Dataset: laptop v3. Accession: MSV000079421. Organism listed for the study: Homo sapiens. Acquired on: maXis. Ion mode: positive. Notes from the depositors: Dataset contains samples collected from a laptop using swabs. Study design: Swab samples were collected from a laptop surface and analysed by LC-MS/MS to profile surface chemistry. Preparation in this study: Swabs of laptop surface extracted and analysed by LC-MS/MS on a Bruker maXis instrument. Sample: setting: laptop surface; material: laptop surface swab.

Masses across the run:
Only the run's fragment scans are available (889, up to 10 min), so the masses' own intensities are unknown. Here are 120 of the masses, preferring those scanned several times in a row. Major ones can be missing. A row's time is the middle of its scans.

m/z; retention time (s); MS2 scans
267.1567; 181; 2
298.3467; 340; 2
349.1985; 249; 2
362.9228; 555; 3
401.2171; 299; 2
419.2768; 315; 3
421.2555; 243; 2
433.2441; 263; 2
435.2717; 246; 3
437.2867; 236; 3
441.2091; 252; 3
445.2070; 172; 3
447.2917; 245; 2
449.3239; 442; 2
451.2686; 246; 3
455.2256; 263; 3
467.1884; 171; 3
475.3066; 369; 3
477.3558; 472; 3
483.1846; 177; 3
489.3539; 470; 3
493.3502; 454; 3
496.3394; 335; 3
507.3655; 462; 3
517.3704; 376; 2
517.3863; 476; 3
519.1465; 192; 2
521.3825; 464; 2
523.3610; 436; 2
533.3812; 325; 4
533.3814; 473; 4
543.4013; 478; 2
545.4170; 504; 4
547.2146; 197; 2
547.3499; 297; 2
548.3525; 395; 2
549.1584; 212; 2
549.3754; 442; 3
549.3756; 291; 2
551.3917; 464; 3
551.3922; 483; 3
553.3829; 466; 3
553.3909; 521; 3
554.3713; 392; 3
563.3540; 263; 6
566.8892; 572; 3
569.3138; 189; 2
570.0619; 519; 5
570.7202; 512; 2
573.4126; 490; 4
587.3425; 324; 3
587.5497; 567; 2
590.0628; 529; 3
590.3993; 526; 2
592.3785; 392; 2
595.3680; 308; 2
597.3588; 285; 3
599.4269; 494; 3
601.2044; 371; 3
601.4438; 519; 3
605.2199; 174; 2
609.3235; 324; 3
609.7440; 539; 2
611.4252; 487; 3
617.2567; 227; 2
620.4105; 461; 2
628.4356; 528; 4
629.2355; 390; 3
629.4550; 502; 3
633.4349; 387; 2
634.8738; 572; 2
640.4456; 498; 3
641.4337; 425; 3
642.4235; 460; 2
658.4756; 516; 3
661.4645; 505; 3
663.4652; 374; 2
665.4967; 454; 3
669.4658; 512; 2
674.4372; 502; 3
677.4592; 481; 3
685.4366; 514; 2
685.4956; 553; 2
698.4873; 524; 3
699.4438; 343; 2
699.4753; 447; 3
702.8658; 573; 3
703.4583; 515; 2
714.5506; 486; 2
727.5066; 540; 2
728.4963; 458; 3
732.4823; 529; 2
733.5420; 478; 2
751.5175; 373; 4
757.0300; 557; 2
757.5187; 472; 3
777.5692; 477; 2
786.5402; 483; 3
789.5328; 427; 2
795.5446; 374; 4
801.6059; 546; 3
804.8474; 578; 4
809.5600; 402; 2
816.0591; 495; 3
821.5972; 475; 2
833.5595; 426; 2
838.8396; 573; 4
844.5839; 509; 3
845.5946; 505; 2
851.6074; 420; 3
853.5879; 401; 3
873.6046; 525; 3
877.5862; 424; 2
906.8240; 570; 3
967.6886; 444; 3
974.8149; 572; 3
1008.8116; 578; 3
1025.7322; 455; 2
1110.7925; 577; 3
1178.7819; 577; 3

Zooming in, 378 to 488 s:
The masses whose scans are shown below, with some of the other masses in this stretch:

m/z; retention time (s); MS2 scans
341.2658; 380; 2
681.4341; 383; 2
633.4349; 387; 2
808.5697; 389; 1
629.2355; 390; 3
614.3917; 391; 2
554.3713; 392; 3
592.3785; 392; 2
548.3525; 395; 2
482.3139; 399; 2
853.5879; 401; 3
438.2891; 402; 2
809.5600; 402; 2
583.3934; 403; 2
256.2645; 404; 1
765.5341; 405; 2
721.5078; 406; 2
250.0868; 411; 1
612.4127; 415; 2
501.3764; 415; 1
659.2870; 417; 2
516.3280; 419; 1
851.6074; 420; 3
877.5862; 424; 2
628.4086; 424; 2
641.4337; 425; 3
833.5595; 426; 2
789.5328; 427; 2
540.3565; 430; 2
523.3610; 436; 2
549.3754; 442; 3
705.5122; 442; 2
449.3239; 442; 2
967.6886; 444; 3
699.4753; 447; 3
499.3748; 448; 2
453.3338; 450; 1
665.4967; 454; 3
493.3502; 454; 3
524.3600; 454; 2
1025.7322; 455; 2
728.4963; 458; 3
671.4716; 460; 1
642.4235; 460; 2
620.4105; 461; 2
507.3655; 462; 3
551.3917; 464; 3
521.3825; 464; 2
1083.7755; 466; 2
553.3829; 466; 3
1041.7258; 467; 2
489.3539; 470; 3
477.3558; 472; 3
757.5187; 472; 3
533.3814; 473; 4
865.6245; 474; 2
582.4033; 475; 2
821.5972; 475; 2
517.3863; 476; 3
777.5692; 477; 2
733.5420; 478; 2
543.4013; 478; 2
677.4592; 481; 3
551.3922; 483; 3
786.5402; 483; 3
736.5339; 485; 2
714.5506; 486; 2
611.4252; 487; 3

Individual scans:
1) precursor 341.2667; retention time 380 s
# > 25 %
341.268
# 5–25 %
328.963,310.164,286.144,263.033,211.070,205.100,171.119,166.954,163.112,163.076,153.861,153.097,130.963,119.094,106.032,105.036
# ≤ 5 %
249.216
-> Unassigned.

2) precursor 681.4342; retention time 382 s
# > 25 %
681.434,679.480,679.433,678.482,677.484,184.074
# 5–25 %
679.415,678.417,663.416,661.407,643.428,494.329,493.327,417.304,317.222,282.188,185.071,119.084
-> Not annotated.

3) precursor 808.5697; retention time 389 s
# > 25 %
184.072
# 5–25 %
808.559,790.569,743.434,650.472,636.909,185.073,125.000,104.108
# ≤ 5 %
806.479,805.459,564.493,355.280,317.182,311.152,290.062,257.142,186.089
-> Ion C42H83NO11P+, likely [M+H]+ of C42H82NO11P; structure open. (p = 0.87).
Fragment ions:
  650.472: C34H69NO8P+
  290.062: C7H17NO9P+
  186.089: C5H17NO4P+
  184.072: C5H15NO4P+
  125.000: C2H6O4P+
  104.108: C5H14NO+
Ranked candidates for C42H82NO11P [M+H]+:
  CCCCCCCCCCCCCCCC(=O)OCC(COP(=O)([O-])OCC[N+](C)(C)C)OC(=O)CCCCCCCC1OOC(CCCCCCCC)O1 (0.48)
  something else (0.52)

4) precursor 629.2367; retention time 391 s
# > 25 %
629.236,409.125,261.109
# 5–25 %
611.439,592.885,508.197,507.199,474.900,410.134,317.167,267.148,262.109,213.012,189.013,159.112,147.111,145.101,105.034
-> Low-mass fragments fit 145.101 C11H13+.

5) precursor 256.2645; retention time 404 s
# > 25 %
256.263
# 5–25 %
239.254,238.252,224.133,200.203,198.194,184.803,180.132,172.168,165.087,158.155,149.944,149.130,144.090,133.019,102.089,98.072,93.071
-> Ion formula probably C16H34NO+. This scan alone may not settle the call.

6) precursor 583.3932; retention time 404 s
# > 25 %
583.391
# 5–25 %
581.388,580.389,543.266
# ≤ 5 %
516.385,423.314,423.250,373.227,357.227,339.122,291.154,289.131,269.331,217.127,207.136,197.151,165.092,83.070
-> Low-mass fragments fit 165.092 C10H13O2+.

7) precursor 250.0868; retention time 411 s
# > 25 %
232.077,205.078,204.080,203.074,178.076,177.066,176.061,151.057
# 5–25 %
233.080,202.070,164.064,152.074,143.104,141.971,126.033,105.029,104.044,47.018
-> Composition C16H12NO2+; not identified further. This scan alone may not settle the call.

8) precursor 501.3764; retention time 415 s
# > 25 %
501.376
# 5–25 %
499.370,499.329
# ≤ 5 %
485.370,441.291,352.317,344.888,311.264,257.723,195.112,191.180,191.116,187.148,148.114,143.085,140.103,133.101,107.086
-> Low-mass fragments fit 143.085 C11H11+, 133.101 C10H13+, 107.086 C8H11+.

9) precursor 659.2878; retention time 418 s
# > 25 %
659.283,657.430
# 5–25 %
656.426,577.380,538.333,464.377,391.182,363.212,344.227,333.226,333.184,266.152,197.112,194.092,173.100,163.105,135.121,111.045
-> Ion formula probably C33H50NaO8P2+. This ion alone may not settle the call.

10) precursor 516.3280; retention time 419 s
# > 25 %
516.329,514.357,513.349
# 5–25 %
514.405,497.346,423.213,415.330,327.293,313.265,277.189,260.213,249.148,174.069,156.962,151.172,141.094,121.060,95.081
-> Ion formula probably C28H47NNaO6+. This scan alone may not settle the call.

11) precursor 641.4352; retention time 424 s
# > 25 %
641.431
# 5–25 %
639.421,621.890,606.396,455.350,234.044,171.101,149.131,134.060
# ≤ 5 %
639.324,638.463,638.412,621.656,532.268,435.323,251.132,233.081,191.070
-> Mass differences fit H2O + NH3 to 606.396.

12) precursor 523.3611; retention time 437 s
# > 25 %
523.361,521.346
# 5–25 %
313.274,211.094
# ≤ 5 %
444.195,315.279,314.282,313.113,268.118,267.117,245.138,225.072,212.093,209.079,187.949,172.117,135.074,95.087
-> Ion formula probably C28H52NaO7+.

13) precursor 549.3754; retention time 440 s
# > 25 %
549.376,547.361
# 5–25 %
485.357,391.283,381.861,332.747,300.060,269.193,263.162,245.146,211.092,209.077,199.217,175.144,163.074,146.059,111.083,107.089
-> Mass differences fit CH2O2 + H2O to 485.357.

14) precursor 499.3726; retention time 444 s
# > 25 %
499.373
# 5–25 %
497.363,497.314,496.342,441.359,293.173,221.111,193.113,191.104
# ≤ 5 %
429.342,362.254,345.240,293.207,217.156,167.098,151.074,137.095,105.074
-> Ion formula probably C30H52NaO4+. This scan alone may not settle the call.

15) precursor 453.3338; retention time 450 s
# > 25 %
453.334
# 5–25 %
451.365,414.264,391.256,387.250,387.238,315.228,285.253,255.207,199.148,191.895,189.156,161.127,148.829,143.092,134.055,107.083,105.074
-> Ion formula probably C28H46NaO3+.

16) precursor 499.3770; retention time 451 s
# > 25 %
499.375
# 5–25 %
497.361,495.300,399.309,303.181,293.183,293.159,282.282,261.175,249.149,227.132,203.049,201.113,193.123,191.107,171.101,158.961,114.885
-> Ion formula probably C30H52NaO4+. This scan alone may not settle the call.

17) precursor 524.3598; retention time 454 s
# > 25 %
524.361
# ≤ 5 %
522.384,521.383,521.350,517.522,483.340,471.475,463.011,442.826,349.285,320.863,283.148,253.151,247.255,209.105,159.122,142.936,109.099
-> Unassigned.

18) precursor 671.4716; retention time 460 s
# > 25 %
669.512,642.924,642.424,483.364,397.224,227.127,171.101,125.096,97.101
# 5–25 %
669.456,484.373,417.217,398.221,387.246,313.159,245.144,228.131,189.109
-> Composition C37H67O10+; not identified further. This scan alone may not settle the call. Much of the strong signal is not assigned to this ion.

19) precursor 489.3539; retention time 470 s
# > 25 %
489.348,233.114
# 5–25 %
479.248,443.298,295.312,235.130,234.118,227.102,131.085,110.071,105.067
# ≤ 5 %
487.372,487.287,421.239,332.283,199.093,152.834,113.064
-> Ion formula probably C30H49O5+. This scan alone may not settle the call. Much of the strong signal is not assigned to this ion.

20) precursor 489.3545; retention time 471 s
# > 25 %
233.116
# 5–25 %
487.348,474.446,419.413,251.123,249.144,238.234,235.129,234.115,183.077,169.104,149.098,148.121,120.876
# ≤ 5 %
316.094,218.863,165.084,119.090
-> Ion formula probably C30H49O5+. This scan alone may not settle the call.

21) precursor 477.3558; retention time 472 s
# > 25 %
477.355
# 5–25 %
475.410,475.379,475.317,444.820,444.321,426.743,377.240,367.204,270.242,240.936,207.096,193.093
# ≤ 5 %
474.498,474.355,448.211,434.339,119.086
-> Ion formula probably C29H49O5+. This scan alone may not settle the call.

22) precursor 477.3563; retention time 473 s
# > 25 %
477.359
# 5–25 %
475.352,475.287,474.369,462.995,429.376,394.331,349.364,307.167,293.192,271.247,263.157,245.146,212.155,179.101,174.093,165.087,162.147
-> Ion formula probably C29H49O5+. This scan alone may not settle the call.

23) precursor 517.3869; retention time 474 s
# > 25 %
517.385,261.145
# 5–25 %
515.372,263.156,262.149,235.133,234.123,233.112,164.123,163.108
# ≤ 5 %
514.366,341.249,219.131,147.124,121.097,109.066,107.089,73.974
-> Ion C30H54NaO5+, likely [M+Na]+ of C30H54O5; structure open. This scan alone may not settle the call. (p = 0.91).
Fragment ions:
  517.385: C30H54NaO5+ precursor
  261.145: C14H22NaO3+
  235.133: C14H19O3+
  109.066: C7H9O+

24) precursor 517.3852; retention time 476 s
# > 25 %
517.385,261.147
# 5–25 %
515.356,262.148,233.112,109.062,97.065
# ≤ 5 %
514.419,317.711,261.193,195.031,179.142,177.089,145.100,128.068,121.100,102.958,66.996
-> Ion C30H54NaO5+, likely [M+Na]+ of C30H54O5; structure open. This scan alone may not settle the call. (p = 0.90).
Fragment ions:
  517.385: C30H54NaO5+ precursor
  109.062: C5H10NaO+
  97.065: C6H9O+

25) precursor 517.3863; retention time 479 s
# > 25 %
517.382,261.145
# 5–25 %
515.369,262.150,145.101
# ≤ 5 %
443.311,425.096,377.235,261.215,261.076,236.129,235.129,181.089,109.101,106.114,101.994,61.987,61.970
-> Ion C30H54NaO5+, likely [M+Na]+ of C30H54O5; structure open. This scan alone may not settle the call. (p = 0.92).
Fragment ions:
  517.382: C30H54NaO5+ precursor
  261.145: C14H22NaO3+
  145.101: C11H13+

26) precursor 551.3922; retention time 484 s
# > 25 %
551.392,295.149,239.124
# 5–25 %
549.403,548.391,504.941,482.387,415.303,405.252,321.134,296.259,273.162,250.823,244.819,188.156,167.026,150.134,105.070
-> Low-mass fragments fit 105.070 C8H9+.

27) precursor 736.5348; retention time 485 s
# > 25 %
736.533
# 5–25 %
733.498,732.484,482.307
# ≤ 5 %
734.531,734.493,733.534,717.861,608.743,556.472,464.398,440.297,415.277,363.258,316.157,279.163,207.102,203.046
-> Composition C40H75NNaO9+; not identified further. This ion alone may not settle the call.

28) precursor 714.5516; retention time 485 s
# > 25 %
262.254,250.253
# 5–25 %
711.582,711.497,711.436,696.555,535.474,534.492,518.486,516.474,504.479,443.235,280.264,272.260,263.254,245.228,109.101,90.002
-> Ion C40H76NO9+, likely [M+H]+ of C40H75NO9; structure open. (p = 0.97). Likely class: Sphingolipids.
Fragment ions:
  535.474: C34H63O4+
  504.479: C33H62NO2+
  280.264: C18H34NO+
  262.254: C18H32N+
  250.253: C17H32N+
  109.101: C8H13+

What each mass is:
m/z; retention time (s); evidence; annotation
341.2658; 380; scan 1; no label
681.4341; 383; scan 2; no label
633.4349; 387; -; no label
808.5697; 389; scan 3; probably C42H82NO11P [M+H]+
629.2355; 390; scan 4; no label
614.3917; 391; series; likely an ethoxylated polymer, in a series 44.026 Da apart in neutral mass
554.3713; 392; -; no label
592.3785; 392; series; likely an ethoxylated polymer, in a series 44.026 Da apart in neutral mass
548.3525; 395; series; likely an ethoxylated polymer, in a series 44.026 Da apart in neutral mass
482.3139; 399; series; likely an ethoxylated polymer, in a series 44.026 Da apart in neutral mass
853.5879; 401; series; likely an ethoxylated polymer, in a series 44.026 Da apart in neutral mass
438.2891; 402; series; likely an ethoxylated polymer, in a series 44.026 Da apart in neutral mass
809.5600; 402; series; likely an ethoxylated polymer, in a series 44.026 Da apart in neutral mass
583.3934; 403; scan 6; no label
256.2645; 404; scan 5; tentatively C16H34NO+
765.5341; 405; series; likely an ethoxylated polymer, in a series 44.026 Da apart in neutral mass
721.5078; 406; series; likely an ethoxylated polymer, in a series 44.026 Da apart in neutral mass
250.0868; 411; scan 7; probably C16H12NO2+
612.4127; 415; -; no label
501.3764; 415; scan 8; no label
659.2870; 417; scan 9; tentatively C33H50NaO8P2+
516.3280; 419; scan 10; tentatively C28H47NNaO6+
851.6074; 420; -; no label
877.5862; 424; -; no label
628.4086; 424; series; likely an ethoxylated polymer, in a series 44.026 Da apart in neutral mass
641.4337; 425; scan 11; no label
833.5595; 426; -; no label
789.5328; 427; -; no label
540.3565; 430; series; likely an ethoxylated polymer, in a series 44.026 Da apart in neutral mass
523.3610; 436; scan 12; tentatively C28H52NaO7+
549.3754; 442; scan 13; no label
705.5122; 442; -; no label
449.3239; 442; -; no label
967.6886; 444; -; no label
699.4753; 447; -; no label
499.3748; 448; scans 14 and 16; tentatively C30H52NaO4+
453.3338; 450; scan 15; tentatively C28H46NaO3+
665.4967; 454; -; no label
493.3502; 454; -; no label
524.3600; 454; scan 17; no label
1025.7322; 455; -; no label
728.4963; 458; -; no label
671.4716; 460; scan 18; probably C37H67O10+ (the spectrum may be mixed)
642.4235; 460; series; likely an ethoxylated polymer, in a series 44.026 Da apart in neutral mass
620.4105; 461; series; likely an ethoxylated polymer, in a series 44.026 Da apart in neutral mass
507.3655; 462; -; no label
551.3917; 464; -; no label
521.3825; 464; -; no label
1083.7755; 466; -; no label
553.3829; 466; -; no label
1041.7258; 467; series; likely an ethoxylated polymer, in a series 44.026 Da apart in neutral mass
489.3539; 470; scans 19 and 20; tentatively C30H49O5+ (the spectrum may be mixed)
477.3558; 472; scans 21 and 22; tentatively C29H49O5+
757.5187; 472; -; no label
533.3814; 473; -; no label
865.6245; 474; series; likely an ethoxylated polymer, in a series 44.026 Da apart in neutral mass
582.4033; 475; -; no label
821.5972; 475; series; likely an ethoxylated polymer, in a series 44.026 Da apart in neutral mass
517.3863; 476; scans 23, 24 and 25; probably C30H54O5 [M+Na]+
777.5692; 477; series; likely an ethoxylated polymer, in a series 44.026 Da apart in neutral mass
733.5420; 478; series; likely an ethoxylated polymer, in a series 44.026 Da apart in neutral mass
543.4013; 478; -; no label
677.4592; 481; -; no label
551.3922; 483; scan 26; no label
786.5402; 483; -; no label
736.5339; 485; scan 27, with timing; probably [M+Na]+ of the molecule that gives 714.5506 (C40H75NO9)
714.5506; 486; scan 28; probably C40H75NO9 [M+H]+
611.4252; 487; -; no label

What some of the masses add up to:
- At 486 s, 2 masses probably come from one molecule, C40H75NO9: 714.5506 [M+H]+ and 736.5339 [M+Na]+.